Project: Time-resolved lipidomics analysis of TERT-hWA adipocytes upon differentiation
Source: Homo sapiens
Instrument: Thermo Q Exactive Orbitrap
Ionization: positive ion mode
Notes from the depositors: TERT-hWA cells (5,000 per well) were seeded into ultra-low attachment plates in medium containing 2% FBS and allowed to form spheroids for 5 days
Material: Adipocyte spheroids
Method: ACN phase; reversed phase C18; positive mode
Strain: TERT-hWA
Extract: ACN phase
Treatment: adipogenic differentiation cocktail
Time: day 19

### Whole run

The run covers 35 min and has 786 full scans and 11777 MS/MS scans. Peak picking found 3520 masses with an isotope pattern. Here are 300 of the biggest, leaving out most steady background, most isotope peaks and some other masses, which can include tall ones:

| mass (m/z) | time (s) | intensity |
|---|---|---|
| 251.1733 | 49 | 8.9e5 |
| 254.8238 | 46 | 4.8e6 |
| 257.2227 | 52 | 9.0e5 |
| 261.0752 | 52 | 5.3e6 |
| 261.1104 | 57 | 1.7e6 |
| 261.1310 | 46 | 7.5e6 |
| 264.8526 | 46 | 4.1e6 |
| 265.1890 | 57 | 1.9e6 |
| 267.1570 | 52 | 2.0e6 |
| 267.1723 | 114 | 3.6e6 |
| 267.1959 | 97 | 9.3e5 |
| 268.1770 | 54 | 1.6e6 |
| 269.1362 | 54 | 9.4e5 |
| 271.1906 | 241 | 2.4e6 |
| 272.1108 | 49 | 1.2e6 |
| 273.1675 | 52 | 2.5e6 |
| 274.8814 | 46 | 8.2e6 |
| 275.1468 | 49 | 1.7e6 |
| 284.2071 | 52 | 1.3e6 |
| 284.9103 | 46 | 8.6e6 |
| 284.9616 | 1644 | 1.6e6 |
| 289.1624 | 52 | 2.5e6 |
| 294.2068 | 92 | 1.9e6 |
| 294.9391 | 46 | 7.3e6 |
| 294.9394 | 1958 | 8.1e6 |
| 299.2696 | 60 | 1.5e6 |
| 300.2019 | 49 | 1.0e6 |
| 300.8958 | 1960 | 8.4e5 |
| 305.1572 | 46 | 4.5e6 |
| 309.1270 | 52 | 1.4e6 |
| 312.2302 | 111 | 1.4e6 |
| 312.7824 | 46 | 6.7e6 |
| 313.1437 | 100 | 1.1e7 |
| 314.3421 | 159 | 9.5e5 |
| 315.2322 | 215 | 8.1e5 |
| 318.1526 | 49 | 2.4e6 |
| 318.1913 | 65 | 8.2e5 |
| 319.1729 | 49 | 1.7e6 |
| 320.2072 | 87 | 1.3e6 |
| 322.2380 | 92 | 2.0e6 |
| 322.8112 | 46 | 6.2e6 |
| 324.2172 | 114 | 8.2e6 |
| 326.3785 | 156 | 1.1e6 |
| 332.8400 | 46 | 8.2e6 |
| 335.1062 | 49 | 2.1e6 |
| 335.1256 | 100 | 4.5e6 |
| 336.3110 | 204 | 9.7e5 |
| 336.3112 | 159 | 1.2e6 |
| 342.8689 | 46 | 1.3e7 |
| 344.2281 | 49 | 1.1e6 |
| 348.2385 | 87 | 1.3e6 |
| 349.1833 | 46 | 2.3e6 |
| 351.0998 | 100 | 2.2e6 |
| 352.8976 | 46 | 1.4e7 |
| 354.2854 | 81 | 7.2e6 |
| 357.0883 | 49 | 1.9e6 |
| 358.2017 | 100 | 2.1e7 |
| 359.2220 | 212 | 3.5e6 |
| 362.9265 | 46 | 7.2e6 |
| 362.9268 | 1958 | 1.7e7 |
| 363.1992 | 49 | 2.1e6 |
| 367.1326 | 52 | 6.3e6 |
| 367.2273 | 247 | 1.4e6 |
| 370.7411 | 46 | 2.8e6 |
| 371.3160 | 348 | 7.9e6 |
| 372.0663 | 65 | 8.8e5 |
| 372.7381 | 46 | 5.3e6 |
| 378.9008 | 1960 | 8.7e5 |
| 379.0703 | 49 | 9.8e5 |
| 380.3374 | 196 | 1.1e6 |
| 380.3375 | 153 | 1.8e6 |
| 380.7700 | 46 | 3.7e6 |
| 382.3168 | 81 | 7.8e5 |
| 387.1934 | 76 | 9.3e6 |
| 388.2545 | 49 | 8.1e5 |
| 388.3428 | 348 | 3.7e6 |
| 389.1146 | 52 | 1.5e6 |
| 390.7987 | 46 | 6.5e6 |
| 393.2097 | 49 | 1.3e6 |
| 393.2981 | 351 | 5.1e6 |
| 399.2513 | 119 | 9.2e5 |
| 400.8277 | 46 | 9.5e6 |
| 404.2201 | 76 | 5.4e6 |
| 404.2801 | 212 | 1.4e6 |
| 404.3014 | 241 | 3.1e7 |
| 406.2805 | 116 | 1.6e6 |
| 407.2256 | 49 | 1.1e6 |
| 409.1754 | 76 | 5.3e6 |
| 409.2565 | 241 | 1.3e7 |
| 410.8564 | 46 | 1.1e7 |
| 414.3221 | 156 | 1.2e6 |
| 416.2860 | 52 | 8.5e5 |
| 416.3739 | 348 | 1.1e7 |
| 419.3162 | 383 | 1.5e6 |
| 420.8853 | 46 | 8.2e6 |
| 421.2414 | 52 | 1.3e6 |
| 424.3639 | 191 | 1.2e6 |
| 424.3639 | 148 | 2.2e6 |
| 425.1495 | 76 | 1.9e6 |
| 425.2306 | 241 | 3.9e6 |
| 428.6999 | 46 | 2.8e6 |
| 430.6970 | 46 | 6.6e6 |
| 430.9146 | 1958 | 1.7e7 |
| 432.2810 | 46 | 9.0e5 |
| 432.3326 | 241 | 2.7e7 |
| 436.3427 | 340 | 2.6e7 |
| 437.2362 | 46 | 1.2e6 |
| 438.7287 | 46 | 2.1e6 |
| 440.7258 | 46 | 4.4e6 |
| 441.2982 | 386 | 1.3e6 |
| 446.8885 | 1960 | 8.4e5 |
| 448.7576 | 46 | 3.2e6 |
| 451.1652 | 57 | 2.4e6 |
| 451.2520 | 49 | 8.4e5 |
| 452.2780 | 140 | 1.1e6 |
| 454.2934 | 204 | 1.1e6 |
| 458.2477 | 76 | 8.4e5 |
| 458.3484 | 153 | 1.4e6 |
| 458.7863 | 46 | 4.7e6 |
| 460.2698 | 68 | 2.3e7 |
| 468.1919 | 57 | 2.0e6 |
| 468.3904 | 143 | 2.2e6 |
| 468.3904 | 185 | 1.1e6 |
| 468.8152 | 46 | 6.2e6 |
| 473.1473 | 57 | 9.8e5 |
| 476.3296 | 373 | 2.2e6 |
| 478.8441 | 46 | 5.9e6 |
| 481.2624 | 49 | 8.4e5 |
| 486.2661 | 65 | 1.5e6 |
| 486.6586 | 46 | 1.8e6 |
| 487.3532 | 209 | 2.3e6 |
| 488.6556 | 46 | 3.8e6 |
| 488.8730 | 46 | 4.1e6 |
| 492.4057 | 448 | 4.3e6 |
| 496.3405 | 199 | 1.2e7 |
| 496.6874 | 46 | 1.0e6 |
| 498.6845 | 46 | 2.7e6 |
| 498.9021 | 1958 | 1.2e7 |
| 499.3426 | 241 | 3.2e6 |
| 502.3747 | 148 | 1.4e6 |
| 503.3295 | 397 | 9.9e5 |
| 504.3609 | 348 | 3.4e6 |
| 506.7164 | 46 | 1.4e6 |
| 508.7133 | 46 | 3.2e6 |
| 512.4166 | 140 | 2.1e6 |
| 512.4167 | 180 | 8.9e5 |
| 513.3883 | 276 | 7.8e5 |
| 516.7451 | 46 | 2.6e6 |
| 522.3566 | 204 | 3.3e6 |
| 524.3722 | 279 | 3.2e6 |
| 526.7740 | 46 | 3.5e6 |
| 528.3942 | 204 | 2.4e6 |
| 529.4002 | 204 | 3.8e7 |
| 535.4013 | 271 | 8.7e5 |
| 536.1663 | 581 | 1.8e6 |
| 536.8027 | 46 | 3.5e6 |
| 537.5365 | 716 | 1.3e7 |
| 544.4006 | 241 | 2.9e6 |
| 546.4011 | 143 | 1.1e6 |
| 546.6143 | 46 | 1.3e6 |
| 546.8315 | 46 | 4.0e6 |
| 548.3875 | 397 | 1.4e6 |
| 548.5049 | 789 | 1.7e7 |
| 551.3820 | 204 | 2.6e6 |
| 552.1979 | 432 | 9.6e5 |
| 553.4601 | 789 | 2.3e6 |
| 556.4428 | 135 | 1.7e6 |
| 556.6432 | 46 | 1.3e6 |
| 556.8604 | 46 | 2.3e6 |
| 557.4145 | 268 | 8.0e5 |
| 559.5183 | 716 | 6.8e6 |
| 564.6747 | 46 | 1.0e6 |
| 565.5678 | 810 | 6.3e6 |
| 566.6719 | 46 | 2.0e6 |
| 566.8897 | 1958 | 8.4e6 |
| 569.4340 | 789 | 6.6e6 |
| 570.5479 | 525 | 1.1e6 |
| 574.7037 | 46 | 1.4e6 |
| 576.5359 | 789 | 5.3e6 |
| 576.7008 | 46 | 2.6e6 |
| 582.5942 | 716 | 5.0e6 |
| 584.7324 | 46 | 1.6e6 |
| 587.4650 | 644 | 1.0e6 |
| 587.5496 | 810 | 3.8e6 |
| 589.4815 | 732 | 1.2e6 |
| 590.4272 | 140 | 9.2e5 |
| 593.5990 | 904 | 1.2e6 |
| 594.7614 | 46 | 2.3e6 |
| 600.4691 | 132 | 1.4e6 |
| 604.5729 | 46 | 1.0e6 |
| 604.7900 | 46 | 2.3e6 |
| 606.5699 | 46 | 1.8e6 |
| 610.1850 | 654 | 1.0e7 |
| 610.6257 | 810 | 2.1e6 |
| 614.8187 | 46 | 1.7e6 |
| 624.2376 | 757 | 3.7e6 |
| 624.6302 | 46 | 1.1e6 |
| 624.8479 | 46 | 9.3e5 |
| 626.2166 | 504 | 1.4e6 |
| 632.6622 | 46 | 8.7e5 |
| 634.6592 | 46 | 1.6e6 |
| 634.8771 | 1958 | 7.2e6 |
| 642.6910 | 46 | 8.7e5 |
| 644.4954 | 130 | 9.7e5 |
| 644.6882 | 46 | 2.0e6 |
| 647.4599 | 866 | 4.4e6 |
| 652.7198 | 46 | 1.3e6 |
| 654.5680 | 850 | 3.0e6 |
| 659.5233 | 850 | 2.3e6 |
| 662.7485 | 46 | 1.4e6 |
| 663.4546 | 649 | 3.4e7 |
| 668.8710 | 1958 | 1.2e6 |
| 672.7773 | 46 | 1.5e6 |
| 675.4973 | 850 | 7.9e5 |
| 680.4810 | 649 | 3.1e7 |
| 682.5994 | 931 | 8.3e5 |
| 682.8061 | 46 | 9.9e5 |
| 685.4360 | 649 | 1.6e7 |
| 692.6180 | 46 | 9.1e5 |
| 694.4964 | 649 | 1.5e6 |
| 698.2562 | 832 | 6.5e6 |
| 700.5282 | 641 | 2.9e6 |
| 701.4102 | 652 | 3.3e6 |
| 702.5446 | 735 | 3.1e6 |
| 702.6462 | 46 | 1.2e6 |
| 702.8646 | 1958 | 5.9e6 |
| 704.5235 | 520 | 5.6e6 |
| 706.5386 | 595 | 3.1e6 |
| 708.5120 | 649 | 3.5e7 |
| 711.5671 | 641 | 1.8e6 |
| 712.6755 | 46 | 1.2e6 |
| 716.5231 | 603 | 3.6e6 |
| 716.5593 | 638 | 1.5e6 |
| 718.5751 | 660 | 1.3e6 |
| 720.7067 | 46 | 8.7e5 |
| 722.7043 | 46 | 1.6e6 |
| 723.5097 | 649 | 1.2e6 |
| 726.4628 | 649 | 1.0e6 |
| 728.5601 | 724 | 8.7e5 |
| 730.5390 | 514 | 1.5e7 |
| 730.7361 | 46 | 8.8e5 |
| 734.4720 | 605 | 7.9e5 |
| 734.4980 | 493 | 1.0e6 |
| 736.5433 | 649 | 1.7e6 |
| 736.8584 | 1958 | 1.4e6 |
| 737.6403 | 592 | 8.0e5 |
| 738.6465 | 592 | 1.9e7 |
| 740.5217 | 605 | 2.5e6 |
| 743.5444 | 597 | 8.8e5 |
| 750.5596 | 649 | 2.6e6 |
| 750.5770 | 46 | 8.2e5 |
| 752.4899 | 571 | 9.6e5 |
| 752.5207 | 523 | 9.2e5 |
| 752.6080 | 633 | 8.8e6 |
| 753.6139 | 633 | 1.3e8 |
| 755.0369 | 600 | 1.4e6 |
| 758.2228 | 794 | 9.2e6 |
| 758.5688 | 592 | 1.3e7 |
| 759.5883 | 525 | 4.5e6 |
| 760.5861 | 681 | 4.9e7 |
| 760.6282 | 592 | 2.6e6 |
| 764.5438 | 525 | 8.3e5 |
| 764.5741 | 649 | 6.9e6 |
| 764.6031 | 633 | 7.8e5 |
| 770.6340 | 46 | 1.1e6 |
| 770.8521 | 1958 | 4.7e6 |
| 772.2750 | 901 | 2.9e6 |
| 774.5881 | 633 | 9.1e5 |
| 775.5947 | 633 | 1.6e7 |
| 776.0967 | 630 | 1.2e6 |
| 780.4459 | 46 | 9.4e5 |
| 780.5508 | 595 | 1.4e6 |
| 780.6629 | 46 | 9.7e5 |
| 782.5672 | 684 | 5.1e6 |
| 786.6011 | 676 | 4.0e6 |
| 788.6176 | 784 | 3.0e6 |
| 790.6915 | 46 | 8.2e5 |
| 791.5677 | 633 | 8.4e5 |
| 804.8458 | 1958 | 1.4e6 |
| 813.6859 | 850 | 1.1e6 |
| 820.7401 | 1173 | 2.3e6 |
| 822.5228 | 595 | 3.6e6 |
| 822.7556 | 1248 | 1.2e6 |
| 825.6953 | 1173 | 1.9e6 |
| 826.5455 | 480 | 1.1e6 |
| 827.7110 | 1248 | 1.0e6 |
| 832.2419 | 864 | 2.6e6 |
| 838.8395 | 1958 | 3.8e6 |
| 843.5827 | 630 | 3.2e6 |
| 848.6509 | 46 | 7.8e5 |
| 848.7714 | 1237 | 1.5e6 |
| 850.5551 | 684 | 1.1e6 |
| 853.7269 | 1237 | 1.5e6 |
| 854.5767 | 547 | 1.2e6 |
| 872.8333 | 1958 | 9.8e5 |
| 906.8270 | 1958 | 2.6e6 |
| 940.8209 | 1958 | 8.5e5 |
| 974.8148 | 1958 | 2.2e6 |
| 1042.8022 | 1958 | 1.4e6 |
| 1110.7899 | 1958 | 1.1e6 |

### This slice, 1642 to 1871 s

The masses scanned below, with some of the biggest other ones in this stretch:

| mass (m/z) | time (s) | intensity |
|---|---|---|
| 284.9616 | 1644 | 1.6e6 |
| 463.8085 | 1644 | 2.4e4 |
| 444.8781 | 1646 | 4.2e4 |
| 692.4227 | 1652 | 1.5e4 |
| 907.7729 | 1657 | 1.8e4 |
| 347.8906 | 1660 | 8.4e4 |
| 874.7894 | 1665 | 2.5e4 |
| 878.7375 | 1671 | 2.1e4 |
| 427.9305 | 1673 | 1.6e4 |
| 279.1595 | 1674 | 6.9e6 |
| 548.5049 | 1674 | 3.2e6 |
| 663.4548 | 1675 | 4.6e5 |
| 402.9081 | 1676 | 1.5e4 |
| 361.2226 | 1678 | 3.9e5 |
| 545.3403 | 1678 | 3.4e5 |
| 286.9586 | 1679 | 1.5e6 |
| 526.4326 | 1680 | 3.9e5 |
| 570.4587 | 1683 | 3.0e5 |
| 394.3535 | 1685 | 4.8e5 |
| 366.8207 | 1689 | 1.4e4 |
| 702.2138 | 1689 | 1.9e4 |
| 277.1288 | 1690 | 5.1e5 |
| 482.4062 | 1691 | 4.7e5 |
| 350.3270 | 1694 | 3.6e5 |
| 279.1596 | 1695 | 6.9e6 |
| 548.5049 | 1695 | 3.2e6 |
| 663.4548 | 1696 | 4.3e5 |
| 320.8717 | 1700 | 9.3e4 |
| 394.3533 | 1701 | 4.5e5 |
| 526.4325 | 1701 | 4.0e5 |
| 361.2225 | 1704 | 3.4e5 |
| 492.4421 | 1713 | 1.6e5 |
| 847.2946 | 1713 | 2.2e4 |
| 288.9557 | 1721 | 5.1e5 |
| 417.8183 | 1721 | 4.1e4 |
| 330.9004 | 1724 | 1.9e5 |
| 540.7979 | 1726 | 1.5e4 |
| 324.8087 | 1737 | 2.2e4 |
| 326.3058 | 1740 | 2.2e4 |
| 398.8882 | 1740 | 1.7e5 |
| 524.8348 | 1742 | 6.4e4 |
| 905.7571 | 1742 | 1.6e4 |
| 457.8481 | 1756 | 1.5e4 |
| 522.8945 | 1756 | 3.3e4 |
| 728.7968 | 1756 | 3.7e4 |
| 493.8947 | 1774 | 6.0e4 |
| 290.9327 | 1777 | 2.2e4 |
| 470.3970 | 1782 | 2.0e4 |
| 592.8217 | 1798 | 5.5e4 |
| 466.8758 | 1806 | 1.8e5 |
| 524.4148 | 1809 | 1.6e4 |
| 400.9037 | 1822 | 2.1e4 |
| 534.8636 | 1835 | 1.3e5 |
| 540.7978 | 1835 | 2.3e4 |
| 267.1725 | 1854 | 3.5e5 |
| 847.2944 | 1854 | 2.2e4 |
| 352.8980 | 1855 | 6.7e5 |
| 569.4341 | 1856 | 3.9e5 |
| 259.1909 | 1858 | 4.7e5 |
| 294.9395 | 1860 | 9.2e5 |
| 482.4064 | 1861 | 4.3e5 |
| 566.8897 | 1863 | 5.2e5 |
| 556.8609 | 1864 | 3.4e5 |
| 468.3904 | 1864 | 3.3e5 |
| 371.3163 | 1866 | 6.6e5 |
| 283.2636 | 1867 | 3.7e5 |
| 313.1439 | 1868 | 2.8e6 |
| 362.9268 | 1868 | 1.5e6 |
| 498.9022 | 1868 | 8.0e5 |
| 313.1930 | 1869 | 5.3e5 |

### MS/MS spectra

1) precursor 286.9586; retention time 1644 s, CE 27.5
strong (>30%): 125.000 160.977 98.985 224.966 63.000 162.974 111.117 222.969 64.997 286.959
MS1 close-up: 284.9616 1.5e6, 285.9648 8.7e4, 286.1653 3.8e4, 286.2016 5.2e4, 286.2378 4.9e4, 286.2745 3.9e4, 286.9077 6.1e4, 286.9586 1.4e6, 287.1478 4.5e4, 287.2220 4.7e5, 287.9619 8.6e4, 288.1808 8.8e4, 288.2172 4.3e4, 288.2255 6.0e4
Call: [M+H]+ of C6H12Cl3O4P: Tris(2-chloroethyl) phosphate, O=P(OCCCl)(OCCCl)OCCCl. What was isolated is the M+2 isotope of that ion.

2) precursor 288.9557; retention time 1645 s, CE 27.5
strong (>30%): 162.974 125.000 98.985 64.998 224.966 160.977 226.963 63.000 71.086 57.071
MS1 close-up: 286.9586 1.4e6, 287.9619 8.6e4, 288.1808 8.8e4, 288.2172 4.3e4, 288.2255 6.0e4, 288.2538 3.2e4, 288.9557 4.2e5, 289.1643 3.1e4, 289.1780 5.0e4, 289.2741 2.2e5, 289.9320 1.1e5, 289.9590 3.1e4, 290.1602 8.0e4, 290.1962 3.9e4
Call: Formula: undetermined. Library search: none. The spectrum may be mixed.

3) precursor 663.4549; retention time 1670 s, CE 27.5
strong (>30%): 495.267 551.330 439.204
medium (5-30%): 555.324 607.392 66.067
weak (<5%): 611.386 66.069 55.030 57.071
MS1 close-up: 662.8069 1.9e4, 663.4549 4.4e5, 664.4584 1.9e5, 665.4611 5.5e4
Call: [M+H]+, C42H63O4P, c1cc(OP(=O)(Oc2ccc(C(C)(C)C)cc2C(C)(C)C)Oc2ccc(C(C)(C)C)cc2C(C)(C)C)c(C(C)(C)C)cc1C(C)(C)C, Tris(2,4-di-tert-butylphenyl)phosphate [level 2].
Peaks:
- 439.204 = C26H32O4P+
- 495.267 = C30H40O4P+
- 551.330 = C34H48O4P+
- 607.392 = C38H56O4P+ loss of C4H8

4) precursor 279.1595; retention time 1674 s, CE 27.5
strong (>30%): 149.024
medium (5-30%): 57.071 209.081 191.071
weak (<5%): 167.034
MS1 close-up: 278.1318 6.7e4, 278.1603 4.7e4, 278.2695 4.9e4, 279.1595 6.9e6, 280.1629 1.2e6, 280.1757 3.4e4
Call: Ion C16H23O4+, likely [M+H]+ of C16H22O4; structure open.
Peaks:
- 57.071 = C4H9+
- 149.024 = C8H5O3+
- 191.071 = C11H11O3+ loss of C5H12O
- 209.081 = C11H13O4+ loss of C5H10
Candidates for C16H22O4 [M+H]+, with the chance of each:
- 0.06 2-O-pentan-2-yl 1-O-propyl benzene-1,2-dicarboxylate, CCCOC(=O)c1ccccc1C(=O)OC(C)CCC
- 0.04 Dibutyl phthalate, CCCCOC(=O)c1ccccc1C(=O)OCCCC
- 0.03 Diisobutyl phthalate, CC(C)COC(=O)c1ccccc1C(=O)OCC(C)C
- 0.87 none of these

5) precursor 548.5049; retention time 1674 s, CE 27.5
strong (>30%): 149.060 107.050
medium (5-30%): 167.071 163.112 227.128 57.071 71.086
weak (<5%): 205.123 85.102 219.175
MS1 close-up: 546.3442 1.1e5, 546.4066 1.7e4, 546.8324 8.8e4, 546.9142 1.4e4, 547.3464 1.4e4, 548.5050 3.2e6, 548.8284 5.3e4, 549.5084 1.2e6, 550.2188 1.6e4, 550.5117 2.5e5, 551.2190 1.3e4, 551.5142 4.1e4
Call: The ion is C35H66NO3+. Likely class: Fatty Acyls.
Peaks:
- 57.071 = C4H9+
- 71.086 = C5H11+
- 107.050 = C7H7O+
- 149.060 = C9H9O2+
- 163.112 = C11H15O+
- 167.071 = C9H11O3+
- 205.123 = C13H17O2+

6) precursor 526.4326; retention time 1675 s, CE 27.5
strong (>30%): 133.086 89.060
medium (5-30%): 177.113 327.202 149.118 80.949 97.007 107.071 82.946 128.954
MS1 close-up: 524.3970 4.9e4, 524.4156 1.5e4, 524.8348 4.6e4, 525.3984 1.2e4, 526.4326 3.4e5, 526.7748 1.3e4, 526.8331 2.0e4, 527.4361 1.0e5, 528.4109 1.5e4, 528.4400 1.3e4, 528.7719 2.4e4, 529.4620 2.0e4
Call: Ion C27H60NO8+, likely [M+NH4]+ of C27H56O8; structure open.
Peaks:
- 107.071 = C4H11O3+
- 149.118 = C7H17O3+
- 327.202 = C14H31O8+
Candidates for C27H56O8 [M+NH4]+, with the chance of each:
- 0.27 CCCCCCCCCCCCCOCCOCCOCCOCCOCCOCCOCCO
- 0.07 CC(C)CCCCCCCCCCOCCOCCOCCOCCOCCOCCOCCO
- 0.04 CCCCCCCCCCCC(C)OCCOCCOCCOCCOCCOCCOCCO (in silico)
- 0.62 none of these

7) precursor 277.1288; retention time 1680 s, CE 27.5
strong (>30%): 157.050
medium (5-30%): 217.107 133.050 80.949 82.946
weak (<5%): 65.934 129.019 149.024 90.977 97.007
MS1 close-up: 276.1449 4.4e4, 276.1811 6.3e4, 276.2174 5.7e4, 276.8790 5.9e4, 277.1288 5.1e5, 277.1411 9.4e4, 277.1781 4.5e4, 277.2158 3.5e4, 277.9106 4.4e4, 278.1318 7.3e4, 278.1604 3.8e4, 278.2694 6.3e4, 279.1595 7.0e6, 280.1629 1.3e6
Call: Level 2: Triethyl citrate | C12H20O7 | [M+H]+ | CCOC(=O)CC(O)(CC(=O)OCC)C(=O)OCC No standard was run, so an isomer is possible.
Peaks:
- 129.019 = C5H5O4+
- 133.050 = C5H9O4+
- 157.050 = C7H9O4+

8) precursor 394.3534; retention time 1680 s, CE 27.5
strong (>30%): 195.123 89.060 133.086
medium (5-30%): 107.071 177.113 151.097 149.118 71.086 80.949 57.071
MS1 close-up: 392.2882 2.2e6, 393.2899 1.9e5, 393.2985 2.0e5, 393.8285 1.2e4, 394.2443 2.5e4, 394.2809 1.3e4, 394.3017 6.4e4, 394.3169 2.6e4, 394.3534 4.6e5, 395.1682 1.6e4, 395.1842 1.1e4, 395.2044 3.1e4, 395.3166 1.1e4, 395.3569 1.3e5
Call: Ion C21H48NO5+, likely [M+NH4]+ of C21H44O5; structure open.
Peaks:
- 57.071 = C4H9+
- 71.086 = C5H11+
- 107.071 = C4H11O3+
- 149.118 = C7H17O3+
- 151.097 = C6H15O4+
- 195.123 = C8H19O5+
Candidates for C21H44O5 [M+NH4]+, with the chance of each:
- 0.13 2-[2-[2-(2-tridecoxyethoxy)ethoxy]ethoxy]ethanol, CCCCCCCCCCCCCOCCOCCOCCOCCO
- 0.06 2-[2-[2-(2-tridecan-7-yloxyethoxy)ethoxy]ethoxy]ethanol, CCCCCCC(CCCCCC)OCCOCCOCCOCCO
- 0.04 CCCCCCCCCCCC(C)OCCOCCOCCOCCO (in silico)
- 0.77 none of these

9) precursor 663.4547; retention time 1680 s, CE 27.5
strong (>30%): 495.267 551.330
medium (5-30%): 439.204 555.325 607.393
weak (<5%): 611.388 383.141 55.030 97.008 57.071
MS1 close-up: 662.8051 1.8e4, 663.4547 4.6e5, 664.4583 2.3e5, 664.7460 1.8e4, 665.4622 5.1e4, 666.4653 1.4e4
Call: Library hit: Tris(2,4-di-tert-butylphenyl)phosphate; C42H63O4P; [M+H]+; CC(C)(C)c1ccc(OP(=O)(Oc2ccc(C(C)(C)C)cc2C(C)(C)C)Oc2ccc(C(C)(C)C)cc2C(C)(C)C)c(C(C)(C)C)c1.
Peaks:
- 383.141 = C22H24O4P+
- 439.204 = C26H32O4P+
- 495.267 = C30H40O4P+
- 551.330 = C34H48O4P+
- 607.393 = C38H56O4P+ loss of C4H8

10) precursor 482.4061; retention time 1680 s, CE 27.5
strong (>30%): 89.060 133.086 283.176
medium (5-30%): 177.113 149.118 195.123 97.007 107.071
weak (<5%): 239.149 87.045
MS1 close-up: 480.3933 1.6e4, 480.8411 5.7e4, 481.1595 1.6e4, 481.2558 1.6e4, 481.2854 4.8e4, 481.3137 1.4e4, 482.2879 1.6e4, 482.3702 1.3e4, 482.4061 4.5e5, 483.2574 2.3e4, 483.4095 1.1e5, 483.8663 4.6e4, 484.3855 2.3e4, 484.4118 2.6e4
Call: Ion C25H56NO7+, likely [M+NH4]+ of C25H52O7; structure open.
Peaks:
- 107.071 = C4H11O3+
- 149.118 = C7H17O3+
- 195.123 = C8H19O5+
- 239.149 = C10H23O6+
- 283.176 = C12H27O7+
Candidates for C25H52O7 [M+NH4]+, with the chance of each:
- 0.27 CCCCCCCCCCCCCOCCOCCOCCOCCOCCOCCO
- 0.08 CCCCCCCCCCCC(C)OCCOCCOCCOCCOCCOCCO (in silico)
- 0.65 none of these

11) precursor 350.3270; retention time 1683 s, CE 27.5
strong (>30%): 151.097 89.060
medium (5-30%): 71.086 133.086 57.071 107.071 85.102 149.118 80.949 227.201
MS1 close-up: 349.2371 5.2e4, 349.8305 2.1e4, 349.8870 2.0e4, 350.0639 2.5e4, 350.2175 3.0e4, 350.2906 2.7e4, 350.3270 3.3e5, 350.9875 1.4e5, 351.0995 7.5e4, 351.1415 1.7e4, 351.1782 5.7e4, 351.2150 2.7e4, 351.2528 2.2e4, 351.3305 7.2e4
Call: Ion C19H44NO4+, likely [M+NH4]+ of C19H40O4; structure open.
Peaks:
- 57.071 = C4H9+
- 71.086 = C5H11+
- 85.102 = C6H13+
- 107.071 = C4H11O3+
- 149.118 = C7H17O3+
- 151.097 = C6H15O4+
Candidates for C19H40O4 [M+NH4]+, with the chance of each:
- 0.50 2-[2-(2-tridecoxyethoxy)ethoxy]ethanol, CCCCCCCCCCCCCOCCOCCOCCO
- 0.07 2-[2-(2-tridecan-2-yloxyethoxy)ethoxy]ethanol, CCCCCCCCCCCC(C)OCCOCCOCCO
- 0.03 2-[2-[2-(11-methyldodecoxy)ethoxy]ethoxy]ethanol, CC(C)CCCCCCCCCCOCCOCCOCCO
- 0.40 none of these

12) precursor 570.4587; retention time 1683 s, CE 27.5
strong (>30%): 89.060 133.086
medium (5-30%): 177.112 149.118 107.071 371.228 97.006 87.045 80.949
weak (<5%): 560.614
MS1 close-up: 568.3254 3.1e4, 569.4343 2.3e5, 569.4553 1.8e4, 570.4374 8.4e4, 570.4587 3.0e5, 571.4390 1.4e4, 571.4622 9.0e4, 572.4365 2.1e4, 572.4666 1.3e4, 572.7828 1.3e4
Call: Ion C29H64NO9+, likely [M+NH4]+ of C29H60O9; structure open.
Peaks:
- 87.045 = C4H7O2+
- 89.060 = C4H9O2+
- 107.071 = C4H11O3+
- 133.086 = C6H13O3+
- 149.118 = C7H17O3+
- 177.112 = C8H17O4+
- 371.228 = C16H35O9+
Candidates for C29H60O9 [M+NH4]+, with the chance of each:
- 0.26 CCCCCCCCCCCC(C)OCCOCCOCCOCCOCCOCCOCCOCCO
- 0.14 CCCCCCCCCCCCCOCCOCCOCCOCCOCCOCCOCCOCCO
- 0.04 CCCCCCCCCCC(CC)OCCOCCOCCOCCOCCOCCOCCOCCO (in silico)
- 0.03 CCCCCCC(CCCCCC)OCCOCCOCCOCCOCCOCCOCCOCCO (in silico)
- 0.53 none of these

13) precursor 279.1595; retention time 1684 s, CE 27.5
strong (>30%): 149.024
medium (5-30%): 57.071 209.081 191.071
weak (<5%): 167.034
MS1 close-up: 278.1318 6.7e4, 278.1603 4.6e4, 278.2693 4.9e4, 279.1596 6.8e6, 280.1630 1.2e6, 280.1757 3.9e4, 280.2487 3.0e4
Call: Ion C16H23O4+, likely [M+H]+ of C16H22O4; structure open.
Peaks:
- 57.071 = C4H9+
- 149.024 = C8H5O3+
- 167.034 = C8H7O4+
- 191.071 = C11H11O3+ loss of C5H12O
- 209.081 = C11H13O4+ loss of C5H10
Candidates for C16H22O4 [M+H]+, with the chance of each:
- 0.06 2-O-pentan-2-yl 1-O-propyl benzene-1,2-dicarboxylate, CCCOC(=O)c1ccccc1C(=O)OC(C)CCC
- 0.04 Dibutyl phthalate, CCCCOC(=O)c1ccccc1C(=O)OCCCC
- 0.03 Diisobutyl phthalate, CC(C)COC(=O)c1ccccc1C(=O)OCC(C)C
- 0.87 none of these

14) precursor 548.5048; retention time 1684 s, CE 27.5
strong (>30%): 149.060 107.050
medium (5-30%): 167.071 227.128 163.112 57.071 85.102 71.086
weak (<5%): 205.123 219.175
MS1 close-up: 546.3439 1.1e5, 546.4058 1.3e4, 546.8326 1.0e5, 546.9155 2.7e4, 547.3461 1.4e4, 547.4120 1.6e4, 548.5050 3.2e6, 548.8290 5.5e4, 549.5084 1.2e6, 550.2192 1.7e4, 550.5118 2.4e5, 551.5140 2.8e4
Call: The ion is C35H66NO3+. Likely class: Fatty Acyls.
Peaks:
- 57.071 = C4H9+
- 71.086 = C5H11+
- 85.102 = C6H13+
- 107.050 = C7H7O+
- 149.060 = C9H9O2+
- 163.112 = C11H15O+
- 167.071 = C9H11O3+

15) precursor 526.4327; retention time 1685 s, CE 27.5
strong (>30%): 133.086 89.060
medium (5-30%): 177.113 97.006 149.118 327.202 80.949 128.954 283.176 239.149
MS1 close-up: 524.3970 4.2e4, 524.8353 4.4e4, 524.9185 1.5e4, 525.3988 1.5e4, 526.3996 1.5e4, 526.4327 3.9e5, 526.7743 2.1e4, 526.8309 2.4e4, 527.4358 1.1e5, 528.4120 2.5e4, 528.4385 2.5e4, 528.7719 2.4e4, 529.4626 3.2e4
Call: Ion C27H60NO8+, likely [M+NH4]+ of C27H56O8; structure open.
Peaks:
- 149.118 = C7H17O3+
- 239.149 = C10H23O6+
- 283.176 = C12H27O7+
- 327.202 = C14H31O8+
Candidates for C27H56O8 [M+NH4]+, with the chance of each:
- 0.27 CCCCCCCCCCCCCOCCOCCOCCOCCOCCOCCOCCO
- 0.07 CC(C)CCCCCCCCCCOCCOCCOCCOCCOCCOCCOCCO
- 0.04 CCCCCCCCCCCC(C)OCCOCCOCCOCCOCCOCCOCCO (in silico)
- 0.62 none of these

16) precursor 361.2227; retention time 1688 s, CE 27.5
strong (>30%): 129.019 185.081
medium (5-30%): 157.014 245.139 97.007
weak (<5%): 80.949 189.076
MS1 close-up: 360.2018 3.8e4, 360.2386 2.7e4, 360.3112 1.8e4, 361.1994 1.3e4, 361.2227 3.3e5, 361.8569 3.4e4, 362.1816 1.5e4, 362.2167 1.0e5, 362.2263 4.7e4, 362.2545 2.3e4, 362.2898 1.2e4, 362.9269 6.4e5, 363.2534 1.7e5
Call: C18H32O7, seen as [M+H]+. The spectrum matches Tributyl citrate, CCCCOC(=O)CC(O)(CC(=O)OCCCC)C(=O)OCCCC (MSI level 2).
Peaks:
- 129.019 = C5H5O4+
- 157.014 = C6H5O5+
- 185.081 = C9H13O4+

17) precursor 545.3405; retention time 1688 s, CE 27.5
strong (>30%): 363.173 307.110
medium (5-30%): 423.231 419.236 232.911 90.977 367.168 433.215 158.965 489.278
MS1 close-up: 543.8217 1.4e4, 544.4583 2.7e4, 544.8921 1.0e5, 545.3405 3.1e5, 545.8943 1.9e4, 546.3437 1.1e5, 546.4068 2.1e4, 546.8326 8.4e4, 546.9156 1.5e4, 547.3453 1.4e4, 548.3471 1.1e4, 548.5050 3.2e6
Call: C23H52FN4O5P2+ fits the precursor's mass; [M+H]+ of C23H51FN4O5P2. Structure not assigned.
Peaks:
- 307.110 = C7H22FN4O4P2+
- 363.173 = C11H30FN4O4P2+
- 367.168 = C10H30FN4O5P2+
- 419.236 = C15H38FN4O4P2+
- 423.231 = C14H38FN4O5P2+
- 433.215 = C15H36FN4O5P2+
- 489.278 = C19H44FN4O5P2+ loss of C4H8

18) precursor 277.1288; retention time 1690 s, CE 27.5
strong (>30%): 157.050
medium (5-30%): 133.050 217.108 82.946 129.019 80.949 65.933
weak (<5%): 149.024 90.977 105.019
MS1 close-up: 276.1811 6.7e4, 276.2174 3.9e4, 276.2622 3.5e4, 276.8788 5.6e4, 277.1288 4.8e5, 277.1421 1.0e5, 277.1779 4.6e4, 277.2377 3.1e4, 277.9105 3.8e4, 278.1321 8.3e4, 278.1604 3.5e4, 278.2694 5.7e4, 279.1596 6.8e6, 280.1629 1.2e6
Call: Triethyl citrate, C12H20O7, [M+H]+, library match (level 2). SMILES CCOC(=O)CC(O)(CC(=O)OCC)C(=O)OCC Stereochemistry is not determined.
Peaks:
- 105.019 = C3H5O4+
- 129.019 = C5H5O4+
- 133.050 = C5H9O4+
- 157.050 = C7H9O4+

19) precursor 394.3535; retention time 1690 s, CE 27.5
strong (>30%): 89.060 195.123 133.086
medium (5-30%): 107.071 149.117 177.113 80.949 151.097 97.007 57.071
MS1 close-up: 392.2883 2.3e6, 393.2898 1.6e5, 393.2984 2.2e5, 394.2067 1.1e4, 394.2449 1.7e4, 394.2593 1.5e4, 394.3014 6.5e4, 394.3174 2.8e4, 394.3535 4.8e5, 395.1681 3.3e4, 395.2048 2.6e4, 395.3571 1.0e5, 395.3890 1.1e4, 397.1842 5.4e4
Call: Ion C21H48NO5+, likely [M+NH4]+ of C21H44O5; structure open.
Peaks:
- 57.071 = C4H9+
- 107.071 = C4H11O3+
- 149.117 = C7H17O3+
- 151.097 = C6H15O4+
- 195.123 = C8H19O5+
Candidates for C21H44O5 [M+NH4]+, with the chance of each:
- 0.13 2-[2-[2-(2-tridecoxyethoxy)ethoxy]ethoxy]ethanol, CCCCCCCCCCCCCOCCOCCOCCOCCO
- 0.06 2-[2-[2-(2-tridecan-7-yloxyethoxy)ethoxy]ethoxy]ethanol, CCCCCCC(CCCCCC)OCCOCCOCCOCCO
- 0.04 CCCCCCCCCCCC(C)OCCOCCOCCOCCO (in silico)
- 0.77 none of these

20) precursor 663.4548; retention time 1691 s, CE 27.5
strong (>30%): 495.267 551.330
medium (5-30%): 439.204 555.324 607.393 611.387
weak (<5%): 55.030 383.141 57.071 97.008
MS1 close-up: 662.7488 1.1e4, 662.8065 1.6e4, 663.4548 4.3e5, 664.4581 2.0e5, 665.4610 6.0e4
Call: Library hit: Tris(2,4-di-tert-butylphenyl)phosphate; C42H63O4P; [M+H]+; CC(C)(C)c1ccc(OP(=O)(Oc2ccc(C(C)(C)C)cc2C(C)(C)C)Oc2ccc(C(C)(C)C)cc2C(C)(C)C)c(C(C)(C)C)c1.
Peaks:
- 383.141 = C22H24O4P+
- 439.204 = C26H32O4P+
- 495.267 = C30H40O4P+
- 551.330 = C34H48O4P+
- 607.393 = C38H56O4P+ loss of C4H8

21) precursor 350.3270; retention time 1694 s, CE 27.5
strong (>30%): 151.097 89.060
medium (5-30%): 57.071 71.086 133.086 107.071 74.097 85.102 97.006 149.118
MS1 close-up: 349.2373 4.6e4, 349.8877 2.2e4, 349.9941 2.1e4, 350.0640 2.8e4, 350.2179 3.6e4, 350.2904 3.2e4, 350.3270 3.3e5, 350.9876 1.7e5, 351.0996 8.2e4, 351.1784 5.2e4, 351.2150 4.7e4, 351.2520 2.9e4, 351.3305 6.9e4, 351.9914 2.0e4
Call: Ion C19H44NO4+, likely [M+NH4]+ of C19H40O4; structure open.
Peaks:
- 57.071 = C4H9+
- 71.086 = C5H11+
- 85.102 = C6H13+
- 107.071 = C4H11O3+
- 149.118 = C7H17O3+
- 151.097 = C6H15O4+
Candidates for C19H40O4 [M+NH4]+, with the chance of each:
- 0.50 2-[2-(2-tridecoxyethoxy)ethoxy]ethanol, CCCCCCCCCCCCCOCCOCCOCCO
- 0.07 2-[2-(2-tridecan-2-yloxyethoxy)ethoxy]ethanol, CCCCCCCCCCCC(C)OCCOCCOCCO
- 0.03 2-[2-[2-(11-methyldodecoxy)ethoxy]ethoxy]ethanol, CC(C)CCCCCCCCCCOCCOCCOCCO
- 0.40 none of these

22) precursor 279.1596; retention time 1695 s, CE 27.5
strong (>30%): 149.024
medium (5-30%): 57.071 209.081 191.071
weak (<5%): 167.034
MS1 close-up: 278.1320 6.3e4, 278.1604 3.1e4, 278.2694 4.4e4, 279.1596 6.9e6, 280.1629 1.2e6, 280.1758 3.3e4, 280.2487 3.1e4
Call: Ion C16H23O4+, likely [M+H]+ of C16H22O4; structure open.
Peaks:
- 57.071 = C4H9+
- 149.024 = C8H5O3+
- 167.034 = C8H7O4+
- 191.071 = C11H11O3+ loss of C5H12O
- 209.081 = C11H13O4+ loss of C5H10
Candidates for C16H22O4 [M+H]+, with the chance of each:
- 0.06 2-O-pentan-2-yl 1-O-propyl benzene-1,2-dicarboxylate, CCCOC(=O)c1ccccc1C(=O)OC(C)CCC
- 0.04 Dibutyl phthalate, CCCCOC(=O)c1ccccc1C(=O)OCCCC
- 0.03 Diisobutyl phthalate, CC(C)COC(=O)c1ccccc1C(=O)OCC(C)C
- 0.87 none of these

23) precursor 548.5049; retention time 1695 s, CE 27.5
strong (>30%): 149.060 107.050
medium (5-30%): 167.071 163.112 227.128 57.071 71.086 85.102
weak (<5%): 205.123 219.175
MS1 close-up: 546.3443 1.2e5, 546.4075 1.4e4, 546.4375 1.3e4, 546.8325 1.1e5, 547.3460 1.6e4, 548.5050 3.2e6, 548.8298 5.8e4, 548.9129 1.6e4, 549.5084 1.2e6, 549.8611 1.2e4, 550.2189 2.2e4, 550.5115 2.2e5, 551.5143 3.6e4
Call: The ion is C35H66NO3+. Likely class: Fatty Acyls.
Peaks:
- 57.071 = C4H9+
- 71.086 = C5H11+
- 85.102 = C6H13+
- 107.050 = C7H7O+
- 149.060 = C9H9O2+
- 163.112 = C11H15O+
- 167.071 = C9H11O3+
- 205.123 = C13H17O2+

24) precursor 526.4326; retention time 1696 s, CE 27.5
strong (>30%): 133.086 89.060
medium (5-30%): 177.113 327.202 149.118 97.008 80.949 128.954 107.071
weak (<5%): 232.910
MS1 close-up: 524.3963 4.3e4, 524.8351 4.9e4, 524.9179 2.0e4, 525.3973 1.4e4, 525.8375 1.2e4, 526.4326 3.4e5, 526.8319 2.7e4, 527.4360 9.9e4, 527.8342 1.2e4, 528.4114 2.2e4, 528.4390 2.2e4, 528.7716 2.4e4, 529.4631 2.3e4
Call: Ion C27H60NO8+, likely [M+NH4]+ of C27H56O8; structure open.
Peaks:
- 107.071 = C4H11O3+
- 149.118 = C7H17O3+
- 327.202 = C14H31O8+
Candidates for C27H56O8 [M+NH4]+, with the chance of each:
- 0.27 CCCCCCCCCCCCCOCCOCCOCCOCCOCCOCCOCCO
- 0.07 CC(C)CCCCCCCCCCOCCOCCOCCOCCOCCOCCOCCO
- 0.04 CCCCCCCCCCCC(C)OCCOCCOCCOCCOCCOCCOCCO (in silico)
- 0.62 none of these

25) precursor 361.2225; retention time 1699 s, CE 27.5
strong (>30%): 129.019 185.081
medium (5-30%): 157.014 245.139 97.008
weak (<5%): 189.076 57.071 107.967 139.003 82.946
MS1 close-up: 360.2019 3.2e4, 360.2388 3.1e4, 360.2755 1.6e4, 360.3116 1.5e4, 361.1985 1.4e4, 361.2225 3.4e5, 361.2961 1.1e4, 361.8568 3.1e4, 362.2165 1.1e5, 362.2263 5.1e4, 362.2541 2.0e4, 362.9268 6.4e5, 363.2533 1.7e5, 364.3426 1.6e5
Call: Neutral formula C18H32O7 ([M+H]+); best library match Tributyl citrate, SMILES CCCCOC(=O)CC(O)(CC(=O)OCCCC)C(=O)OCCCC.
Peaks:
- 57.071 = C4H9+ (piece *CCCC)
- 129.019 = C5H5O4+
- 157.014 = C6H5O5+
- 185.081 = C9H13O4+

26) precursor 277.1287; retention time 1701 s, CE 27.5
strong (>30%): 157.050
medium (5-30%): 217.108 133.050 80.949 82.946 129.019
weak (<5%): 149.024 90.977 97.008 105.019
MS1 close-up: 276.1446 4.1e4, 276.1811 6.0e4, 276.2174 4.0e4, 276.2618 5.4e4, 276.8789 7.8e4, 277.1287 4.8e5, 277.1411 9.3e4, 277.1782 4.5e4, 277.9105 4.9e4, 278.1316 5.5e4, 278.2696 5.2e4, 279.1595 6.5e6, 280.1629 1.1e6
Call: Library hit: Triethyl citrate; C12H20O7; [M+H]+; CCOC(=O)CC(O)(CC(=O)OCC)C(=O)OCC.
Peaks:
- 105.019 = C3H5O4+
- 129.019 = C5H5O4+
- 133.050 = C5H9O4+
- 157.050 = C7H9O4+

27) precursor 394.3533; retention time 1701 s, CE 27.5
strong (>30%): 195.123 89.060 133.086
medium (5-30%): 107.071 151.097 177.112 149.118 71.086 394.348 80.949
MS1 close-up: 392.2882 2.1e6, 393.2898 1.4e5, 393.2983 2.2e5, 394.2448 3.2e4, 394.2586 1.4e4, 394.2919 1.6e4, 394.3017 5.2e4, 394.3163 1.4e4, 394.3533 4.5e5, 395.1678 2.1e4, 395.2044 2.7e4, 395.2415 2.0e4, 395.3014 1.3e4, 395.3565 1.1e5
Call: Ion C21H48NO5+, likely [M+NH4]+ of C21H44O5; structure open.
Peaks:
- 71.086 = C5H11+
- 107.071 = C4H11O3+
- 149.118 = C7H17O3+
- 151.097 = C6H15O4+
- 195.123 = C8H19O5+
Candidates for C21H44O5 [M+NH4]+, with the chance of each:
- 0.13 2-[2-[2-(2-tridecoxyethoxy)ethoxy]ethoxy]ethanol, CCCCCCCCCCCCCOCCOCCOCCOCCO
- 0.06 2-[2-[2-(2-tridecan-7-yloxyethoxy)ethoxy]ethoxy]ethanol, CCCCCCC(CCCCCC)OCCOCCOCCOCCO
- 0.04 CCCCCCCCCCCC(C)OCCOCCOCCOCCO (in silico)
- 0.77 none of these

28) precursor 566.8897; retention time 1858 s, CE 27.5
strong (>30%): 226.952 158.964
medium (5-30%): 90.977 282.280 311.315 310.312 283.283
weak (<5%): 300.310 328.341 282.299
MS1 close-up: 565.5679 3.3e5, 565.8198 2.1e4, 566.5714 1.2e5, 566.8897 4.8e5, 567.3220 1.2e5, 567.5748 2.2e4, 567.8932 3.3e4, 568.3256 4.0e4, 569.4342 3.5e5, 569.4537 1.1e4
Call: Reads as salt cluster ion.

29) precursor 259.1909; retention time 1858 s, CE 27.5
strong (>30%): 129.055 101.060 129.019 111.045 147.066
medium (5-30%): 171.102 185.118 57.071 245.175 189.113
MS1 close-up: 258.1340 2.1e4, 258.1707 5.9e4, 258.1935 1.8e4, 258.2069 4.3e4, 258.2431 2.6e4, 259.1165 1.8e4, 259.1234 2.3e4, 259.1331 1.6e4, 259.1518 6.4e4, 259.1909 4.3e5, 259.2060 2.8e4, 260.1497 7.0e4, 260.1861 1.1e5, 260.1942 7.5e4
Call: Ion C14H27O4+, likely [M+H]+ of C14H26O4; structure open.
Peaks:
- 57.071 = C4H9+
- 101.060 = C5H9O2+
- 111.045 = C6H7O2+
- 129.055 = C6H9O3+
- 147.066 = C6H11O4+
- 171.102 = C9H15O3+ loss of C5H12O
- 185.118 = C10H17O3+ loss of C4H10O
- 189.113 = C9H17O4+ loss of C5H10
- 245.175 = C13H25O4+ loss of CH2

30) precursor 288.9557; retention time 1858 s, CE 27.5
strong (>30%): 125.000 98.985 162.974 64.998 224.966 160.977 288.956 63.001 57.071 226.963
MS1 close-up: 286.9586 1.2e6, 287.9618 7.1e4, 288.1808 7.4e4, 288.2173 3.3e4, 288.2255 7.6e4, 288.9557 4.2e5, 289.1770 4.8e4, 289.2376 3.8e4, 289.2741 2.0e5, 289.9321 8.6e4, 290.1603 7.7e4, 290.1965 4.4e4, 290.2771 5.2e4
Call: Formula: undetermined. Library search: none.

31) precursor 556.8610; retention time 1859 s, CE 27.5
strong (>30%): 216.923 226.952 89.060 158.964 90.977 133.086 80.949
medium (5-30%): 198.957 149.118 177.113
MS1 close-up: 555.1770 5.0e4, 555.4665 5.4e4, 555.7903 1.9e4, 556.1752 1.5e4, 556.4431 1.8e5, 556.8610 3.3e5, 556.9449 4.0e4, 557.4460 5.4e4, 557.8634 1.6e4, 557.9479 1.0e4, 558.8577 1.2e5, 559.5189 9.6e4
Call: Reads as inorganic or metal-containing ion.

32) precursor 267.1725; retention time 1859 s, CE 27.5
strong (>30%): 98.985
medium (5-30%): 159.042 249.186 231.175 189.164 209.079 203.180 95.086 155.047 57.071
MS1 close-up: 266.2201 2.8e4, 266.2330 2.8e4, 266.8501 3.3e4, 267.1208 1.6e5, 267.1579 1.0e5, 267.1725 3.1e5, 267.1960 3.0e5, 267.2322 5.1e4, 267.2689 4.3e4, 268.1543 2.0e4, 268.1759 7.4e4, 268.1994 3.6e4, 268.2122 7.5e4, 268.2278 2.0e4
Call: Ion C12H28O4P+, likely [M+H]+ of C12H27O4P; structure open. A better scan would help confirm this. The spectrum may be mixed.
Peaks:
- 57.071 = C4H9+
- 95.086 = C7H11+
- 98.985 = H4O4P+
- 155.047 = C4H12O4P+
Candidates for C12H27O4P [M+H]+, with the chance of each:
- 0.23 Tributyl phosphate, CCCCOP(=O)(OCCCC)OCCCC
- 0.07 Triisobutyl phosphate, CC(C)COP(=O)(OCC(C)C)OCC(C)C
- 0.70 none of these

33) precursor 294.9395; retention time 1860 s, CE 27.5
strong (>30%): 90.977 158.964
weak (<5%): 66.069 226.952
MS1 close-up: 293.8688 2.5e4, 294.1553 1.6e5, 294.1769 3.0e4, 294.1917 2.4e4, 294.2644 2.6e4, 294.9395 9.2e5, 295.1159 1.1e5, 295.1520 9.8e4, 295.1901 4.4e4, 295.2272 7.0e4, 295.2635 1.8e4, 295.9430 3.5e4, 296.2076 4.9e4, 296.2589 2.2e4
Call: Reads as salt cluster ion.

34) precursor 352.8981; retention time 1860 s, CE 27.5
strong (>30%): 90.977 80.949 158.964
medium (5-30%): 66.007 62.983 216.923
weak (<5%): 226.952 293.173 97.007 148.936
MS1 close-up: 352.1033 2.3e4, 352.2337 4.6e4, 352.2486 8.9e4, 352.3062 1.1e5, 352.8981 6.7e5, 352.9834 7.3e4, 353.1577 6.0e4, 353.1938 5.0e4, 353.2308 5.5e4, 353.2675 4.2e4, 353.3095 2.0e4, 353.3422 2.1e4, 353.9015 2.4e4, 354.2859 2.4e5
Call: Reads as inorganic or metal-containing ion.

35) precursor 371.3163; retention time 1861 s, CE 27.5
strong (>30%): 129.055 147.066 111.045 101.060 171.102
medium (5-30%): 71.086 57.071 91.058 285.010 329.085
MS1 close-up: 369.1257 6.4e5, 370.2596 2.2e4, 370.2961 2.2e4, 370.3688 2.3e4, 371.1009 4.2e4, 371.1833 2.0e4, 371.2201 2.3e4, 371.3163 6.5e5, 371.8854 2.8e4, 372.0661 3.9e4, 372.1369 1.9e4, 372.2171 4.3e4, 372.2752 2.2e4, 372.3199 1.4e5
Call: Likely Di(2-ethylhexyl) adipate, CCCCC(CC)COC(=O)CCCCC(=O)OCC(CC)CCCC (C22H42O4, [M+H]+).
Peaks:
- 57.071 = C4H9+ (piece *CCCC)
- 71.086 = C5H11+
- 101.060 = C5H9O2+
- 111.045 = C6H7O2+
- 129.055 = C6H9O3+
- 147.066 = C6H11O4+
- 171.102 = C9H15O3+
Candidates for C22H42O4 [M+H]+, with the chance of each:
- 0.86 Di(2-ethylhexyl) adipate, CCCCC(CC)COC(=O)CCCCC(=O)OCC(CC)CCCC
- 0.14 none of these

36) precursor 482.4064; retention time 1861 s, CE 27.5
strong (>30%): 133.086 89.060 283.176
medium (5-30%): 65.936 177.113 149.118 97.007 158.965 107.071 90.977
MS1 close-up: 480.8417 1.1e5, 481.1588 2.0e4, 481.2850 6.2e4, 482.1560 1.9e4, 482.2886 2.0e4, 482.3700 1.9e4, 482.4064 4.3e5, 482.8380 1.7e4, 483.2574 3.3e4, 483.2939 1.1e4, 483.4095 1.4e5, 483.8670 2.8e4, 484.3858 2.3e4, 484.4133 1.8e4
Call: Ion C25H56NO7+, likely [M+NH4]+ of C25H52O7; structure open. Likely class: Organooxygen compounds.
Peaks:
- 107.071 = C4H11O3+
- 149.118 = C7H17O3+
- 283.176 = C12H27O7+
Candidates for C25H52O7 [M+NH4]+, with the chance of each:
- 0.27 CCCCCCCCCCCCCOCCOCCOCCOCCOCCOCCO
- 0.08 CCCCCCCCCCCC(C)OCCOCCOCCOCCOCCOCCO (in silico)
- 0.65 none of these

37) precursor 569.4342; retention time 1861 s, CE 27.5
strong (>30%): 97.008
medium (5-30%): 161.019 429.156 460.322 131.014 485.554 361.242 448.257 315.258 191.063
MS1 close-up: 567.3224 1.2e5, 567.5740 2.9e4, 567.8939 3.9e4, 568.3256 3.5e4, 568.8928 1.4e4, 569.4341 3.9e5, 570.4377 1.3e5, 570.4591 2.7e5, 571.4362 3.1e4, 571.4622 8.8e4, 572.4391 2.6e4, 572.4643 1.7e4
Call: The ion is C35H62KO3+. Another ion of the same compound would help confirm this. Some main peaks are unassigned, so the spectrum may be mixed.

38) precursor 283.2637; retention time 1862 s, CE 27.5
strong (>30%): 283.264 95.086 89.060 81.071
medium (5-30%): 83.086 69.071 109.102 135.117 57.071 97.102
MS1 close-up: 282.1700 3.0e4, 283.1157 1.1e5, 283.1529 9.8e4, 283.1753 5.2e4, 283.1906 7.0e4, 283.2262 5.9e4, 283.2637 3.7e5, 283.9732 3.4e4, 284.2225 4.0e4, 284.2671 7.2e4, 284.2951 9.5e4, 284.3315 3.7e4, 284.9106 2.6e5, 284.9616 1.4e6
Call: Ion C18H35O2+, likely [M+H]+ of C18H34O2; structure open. The spectrum may be mixed.
Peaks:
- 57.071 = C4H9+
- 69.071 = C5H9+
- 81.071 = C6H9+
- 83.086 = C6H11+
- 95.086 = C7H11+
- 97.102 = C7H13+
- 109.102 = C8H13+
- 135.117 = C10H15+
- 283.264 = C18H35O2+ (precursor)

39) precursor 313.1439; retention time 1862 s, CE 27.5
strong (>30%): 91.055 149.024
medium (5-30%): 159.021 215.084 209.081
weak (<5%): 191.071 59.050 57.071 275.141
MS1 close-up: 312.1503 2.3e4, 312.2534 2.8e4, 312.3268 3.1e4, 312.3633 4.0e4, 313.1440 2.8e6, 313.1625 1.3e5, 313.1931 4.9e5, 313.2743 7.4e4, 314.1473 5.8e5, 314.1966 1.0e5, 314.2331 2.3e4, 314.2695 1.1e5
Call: [M+H]+ of C19H20O4; probably Benzyl butyl phthalate, CCCCOC(=O)c1ccccc1C(=O)OCc1ccccc1 or a near isomer.
Peaks:
- 59.050 = C3H7O+
- 91.055 = C7H7+
- 149.024 = C8H5O3+
- 191.071 = C11H11O3+
- 209.081 = C11H13O4+

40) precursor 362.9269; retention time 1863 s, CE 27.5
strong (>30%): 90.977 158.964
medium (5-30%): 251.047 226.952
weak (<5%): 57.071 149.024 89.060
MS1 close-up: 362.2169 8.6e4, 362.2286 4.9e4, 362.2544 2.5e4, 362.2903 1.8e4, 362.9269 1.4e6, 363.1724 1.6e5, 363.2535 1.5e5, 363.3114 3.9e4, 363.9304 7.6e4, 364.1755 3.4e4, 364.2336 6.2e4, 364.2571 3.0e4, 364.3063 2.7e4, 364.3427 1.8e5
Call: Reads as salt cluster ion.

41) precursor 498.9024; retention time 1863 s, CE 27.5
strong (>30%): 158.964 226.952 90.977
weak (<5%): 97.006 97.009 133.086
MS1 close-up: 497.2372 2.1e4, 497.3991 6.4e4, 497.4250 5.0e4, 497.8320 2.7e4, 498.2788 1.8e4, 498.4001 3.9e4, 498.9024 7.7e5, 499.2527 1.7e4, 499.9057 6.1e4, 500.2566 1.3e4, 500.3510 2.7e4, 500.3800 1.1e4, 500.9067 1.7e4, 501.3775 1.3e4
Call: Reads as salt cluster ion.

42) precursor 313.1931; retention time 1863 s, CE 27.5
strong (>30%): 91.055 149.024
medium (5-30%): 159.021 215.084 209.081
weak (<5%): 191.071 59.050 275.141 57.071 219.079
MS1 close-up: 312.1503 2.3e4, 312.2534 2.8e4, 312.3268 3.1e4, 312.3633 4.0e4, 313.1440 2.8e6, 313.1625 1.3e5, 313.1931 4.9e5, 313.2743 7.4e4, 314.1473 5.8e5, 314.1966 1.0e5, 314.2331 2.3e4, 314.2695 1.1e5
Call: Low-mass fragments fit 91.055 C7H7+. Formula candidates: C17H30O3P+, score 0.36. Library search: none. The spectrum may be mixed.

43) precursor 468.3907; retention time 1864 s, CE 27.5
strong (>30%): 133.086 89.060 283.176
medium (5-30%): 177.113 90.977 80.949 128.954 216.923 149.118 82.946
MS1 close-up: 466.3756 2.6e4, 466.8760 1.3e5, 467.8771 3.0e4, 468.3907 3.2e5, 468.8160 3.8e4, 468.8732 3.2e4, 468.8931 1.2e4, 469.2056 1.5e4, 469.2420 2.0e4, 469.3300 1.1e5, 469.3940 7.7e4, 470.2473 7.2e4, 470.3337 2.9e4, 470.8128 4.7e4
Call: Ion C24H54NO7+, likely [M+NH4]+ of C24H50O7; structure open. A better scan would help confirm this.
Peaks:
- 149.118 = C7H17O3+
- 283.176 = C12H27O7+
Candidates for C24H50O7 [M+NH4]+, with the chance of each:
- 0.26 Hexaethylene glycol monododecyl ether, CCCCCCCCCCCCOCCOCCOCCOCCOCCOCCO
- 0.74 none of these

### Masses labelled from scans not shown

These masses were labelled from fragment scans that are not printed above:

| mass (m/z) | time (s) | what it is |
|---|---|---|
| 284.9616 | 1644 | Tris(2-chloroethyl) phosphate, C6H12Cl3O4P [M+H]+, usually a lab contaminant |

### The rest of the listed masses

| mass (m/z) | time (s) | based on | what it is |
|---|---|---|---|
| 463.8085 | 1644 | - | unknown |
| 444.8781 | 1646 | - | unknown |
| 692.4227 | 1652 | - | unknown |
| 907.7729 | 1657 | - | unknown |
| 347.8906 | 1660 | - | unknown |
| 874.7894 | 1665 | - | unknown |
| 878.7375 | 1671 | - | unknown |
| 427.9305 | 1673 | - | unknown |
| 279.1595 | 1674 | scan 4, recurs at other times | probably C16H22O4 [M+H]+ (perhaps background, or a peak's tail) |
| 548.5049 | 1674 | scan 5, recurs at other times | C35H66NO3+ (perhaps background, or a peak's tail) |
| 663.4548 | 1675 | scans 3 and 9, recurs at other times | putatively Tris(2,4-di-tert-butylphenyl)phosphate, C42H63O4P [M+H]+, usually a lab contaminant (perhaps background, or a peak's tail) |
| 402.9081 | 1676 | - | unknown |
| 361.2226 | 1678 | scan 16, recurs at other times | putatively Tributyl citrate, C18H32O7 [M+H]+, usually a lab contaminant (perhaps background, or a peak's tail) |
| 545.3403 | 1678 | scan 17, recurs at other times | probably C23H51FN4O5P2 [M+H]+ (perhaps background, or a peak's tail) |
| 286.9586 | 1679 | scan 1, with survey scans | probably an isotope peak of 284.9616 |
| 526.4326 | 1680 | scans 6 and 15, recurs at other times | probably C27H56O8 [M+NH4]+ (perhaps background, or a peak's tail) |
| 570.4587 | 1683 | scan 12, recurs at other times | probably C29H60O9 [M+NH4]+ (perhaps background, or a peak's tail) |
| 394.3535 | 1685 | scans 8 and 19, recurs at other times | probably C21H44O5 [M+NH4]+ (perhaps background, or a peak's tail) |
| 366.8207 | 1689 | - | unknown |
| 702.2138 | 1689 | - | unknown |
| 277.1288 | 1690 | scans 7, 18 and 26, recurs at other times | putatively Triethyl citrate, C12H20O7 [M+H]+, usually a lab contaminant (perhaps background, or a peak's tail) |
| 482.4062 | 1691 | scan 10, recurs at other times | probably C25H52O7 [M+NH4]+ (perhaps background, or a peak's tail) |
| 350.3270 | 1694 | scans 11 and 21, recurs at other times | probably C19H40O4 [M+NH4]+ (perhaps background, or a peak's tail) |
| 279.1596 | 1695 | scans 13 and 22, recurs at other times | probably C16H22O4 [M+H]+ (perhaps background, or a peak's tail) |
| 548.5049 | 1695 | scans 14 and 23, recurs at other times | C35H66NO3+ (perhaps background, or a peak's tail) |
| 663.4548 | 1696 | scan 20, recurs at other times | putatively Tris(2,4-di-tert-butylphenyl)phosphate, C42H63O4P [M+H]+, usually a lab contaminant (perhaps background, or a peak's tail) |
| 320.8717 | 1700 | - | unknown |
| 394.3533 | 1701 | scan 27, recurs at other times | probably C21H44O5 [M+NH4]+ (perhaps background, or a peak's tail) |
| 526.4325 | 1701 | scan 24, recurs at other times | probably C27H56O8 [M+NH4]+ (perhaps background, or a peak's tail) |
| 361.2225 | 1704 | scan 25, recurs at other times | putatively Tributyl citrate, C18H32O7 [M+H]+, usually a lab contaminant (perhaps background, or a peak's tail) |
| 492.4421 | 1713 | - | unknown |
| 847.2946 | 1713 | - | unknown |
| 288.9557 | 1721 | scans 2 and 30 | unknown |
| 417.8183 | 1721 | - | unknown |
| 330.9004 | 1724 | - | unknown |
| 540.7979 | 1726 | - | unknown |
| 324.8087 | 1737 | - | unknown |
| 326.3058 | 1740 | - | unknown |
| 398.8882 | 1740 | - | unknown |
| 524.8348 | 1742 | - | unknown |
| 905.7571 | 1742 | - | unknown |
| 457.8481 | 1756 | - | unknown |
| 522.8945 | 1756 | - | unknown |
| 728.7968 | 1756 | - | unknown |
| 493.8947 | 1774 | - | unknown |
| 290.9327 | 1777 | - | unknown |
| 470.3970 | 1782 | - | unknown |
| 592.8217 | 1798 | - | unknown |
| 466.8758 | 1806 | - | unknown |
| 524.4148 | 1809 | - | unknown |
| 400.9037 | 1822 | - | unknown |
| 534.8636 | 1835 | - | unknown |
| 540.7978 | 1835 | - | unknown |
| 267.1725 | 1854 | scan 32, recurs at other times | probably C12H27O4P [M+H]+ (the spectrum may be mixed) (perhaps background, or a peak's tail) |
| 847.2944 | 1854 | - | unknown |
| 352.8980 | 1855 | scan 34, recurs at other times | probably an inorganic or metal-containing ion (perhaps background, or a peak's tail) |
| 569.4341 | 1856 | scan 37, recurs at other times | probably C35H62KO3+ (the spectrum may be mixed) (perhaps background, or a peak's tail) |
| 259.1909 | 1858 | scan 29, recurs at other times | probably C14H26O4 [M+H]+ (perhaps background, or a peak's tail) |
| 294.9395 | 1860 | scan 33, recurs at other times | probably a salt cluster ion (perhaps background, or a peak's tail) |
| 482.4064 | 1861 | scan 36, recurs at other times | probably C25H52O7 [M+NH4]+ (perhaps background, or a peak's tail) |
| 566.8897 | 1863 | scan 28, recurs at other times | probably a salt cluster ion (perhaps background, or a peak's tail) |
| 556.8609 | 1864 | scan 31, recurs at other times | probably an inorganic or metal-containing ion (perhaps background, or a peak's tail) |
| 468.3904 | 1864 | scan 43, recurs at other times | probably C24H50O7 [M+NH4]+ (perhaps background, or a peak's tail) |
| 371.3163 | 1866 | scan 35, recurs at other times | likely Di(2-ethylhexyl) adipate, C22H42O4 [M+H]+, usually a lab contaminant (perhaps background, or a peak's tail) |
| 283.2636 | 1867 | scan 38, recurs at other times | probably C18H34O2 [M+H]+ (the spectrum may be mixed) (perhaps background, or a peak's tail) |
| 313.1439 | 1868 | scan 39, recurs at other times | likely Benzyl butyl phthalate or an isomer, C19H20O4 [M+H]+, usually a lab contaminant (perhaps background, or a peak's tail) |
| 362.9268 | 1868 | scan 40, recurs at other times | probably a salt cluster ion (perhaps background, or a peak's tail) |
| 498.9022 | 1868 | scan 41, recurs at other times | probably a salt cluster ion (perhaps background, or a peak's tail) |
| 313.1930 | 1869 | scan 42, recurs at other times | unknown (perhaps background, or a peak's tail) |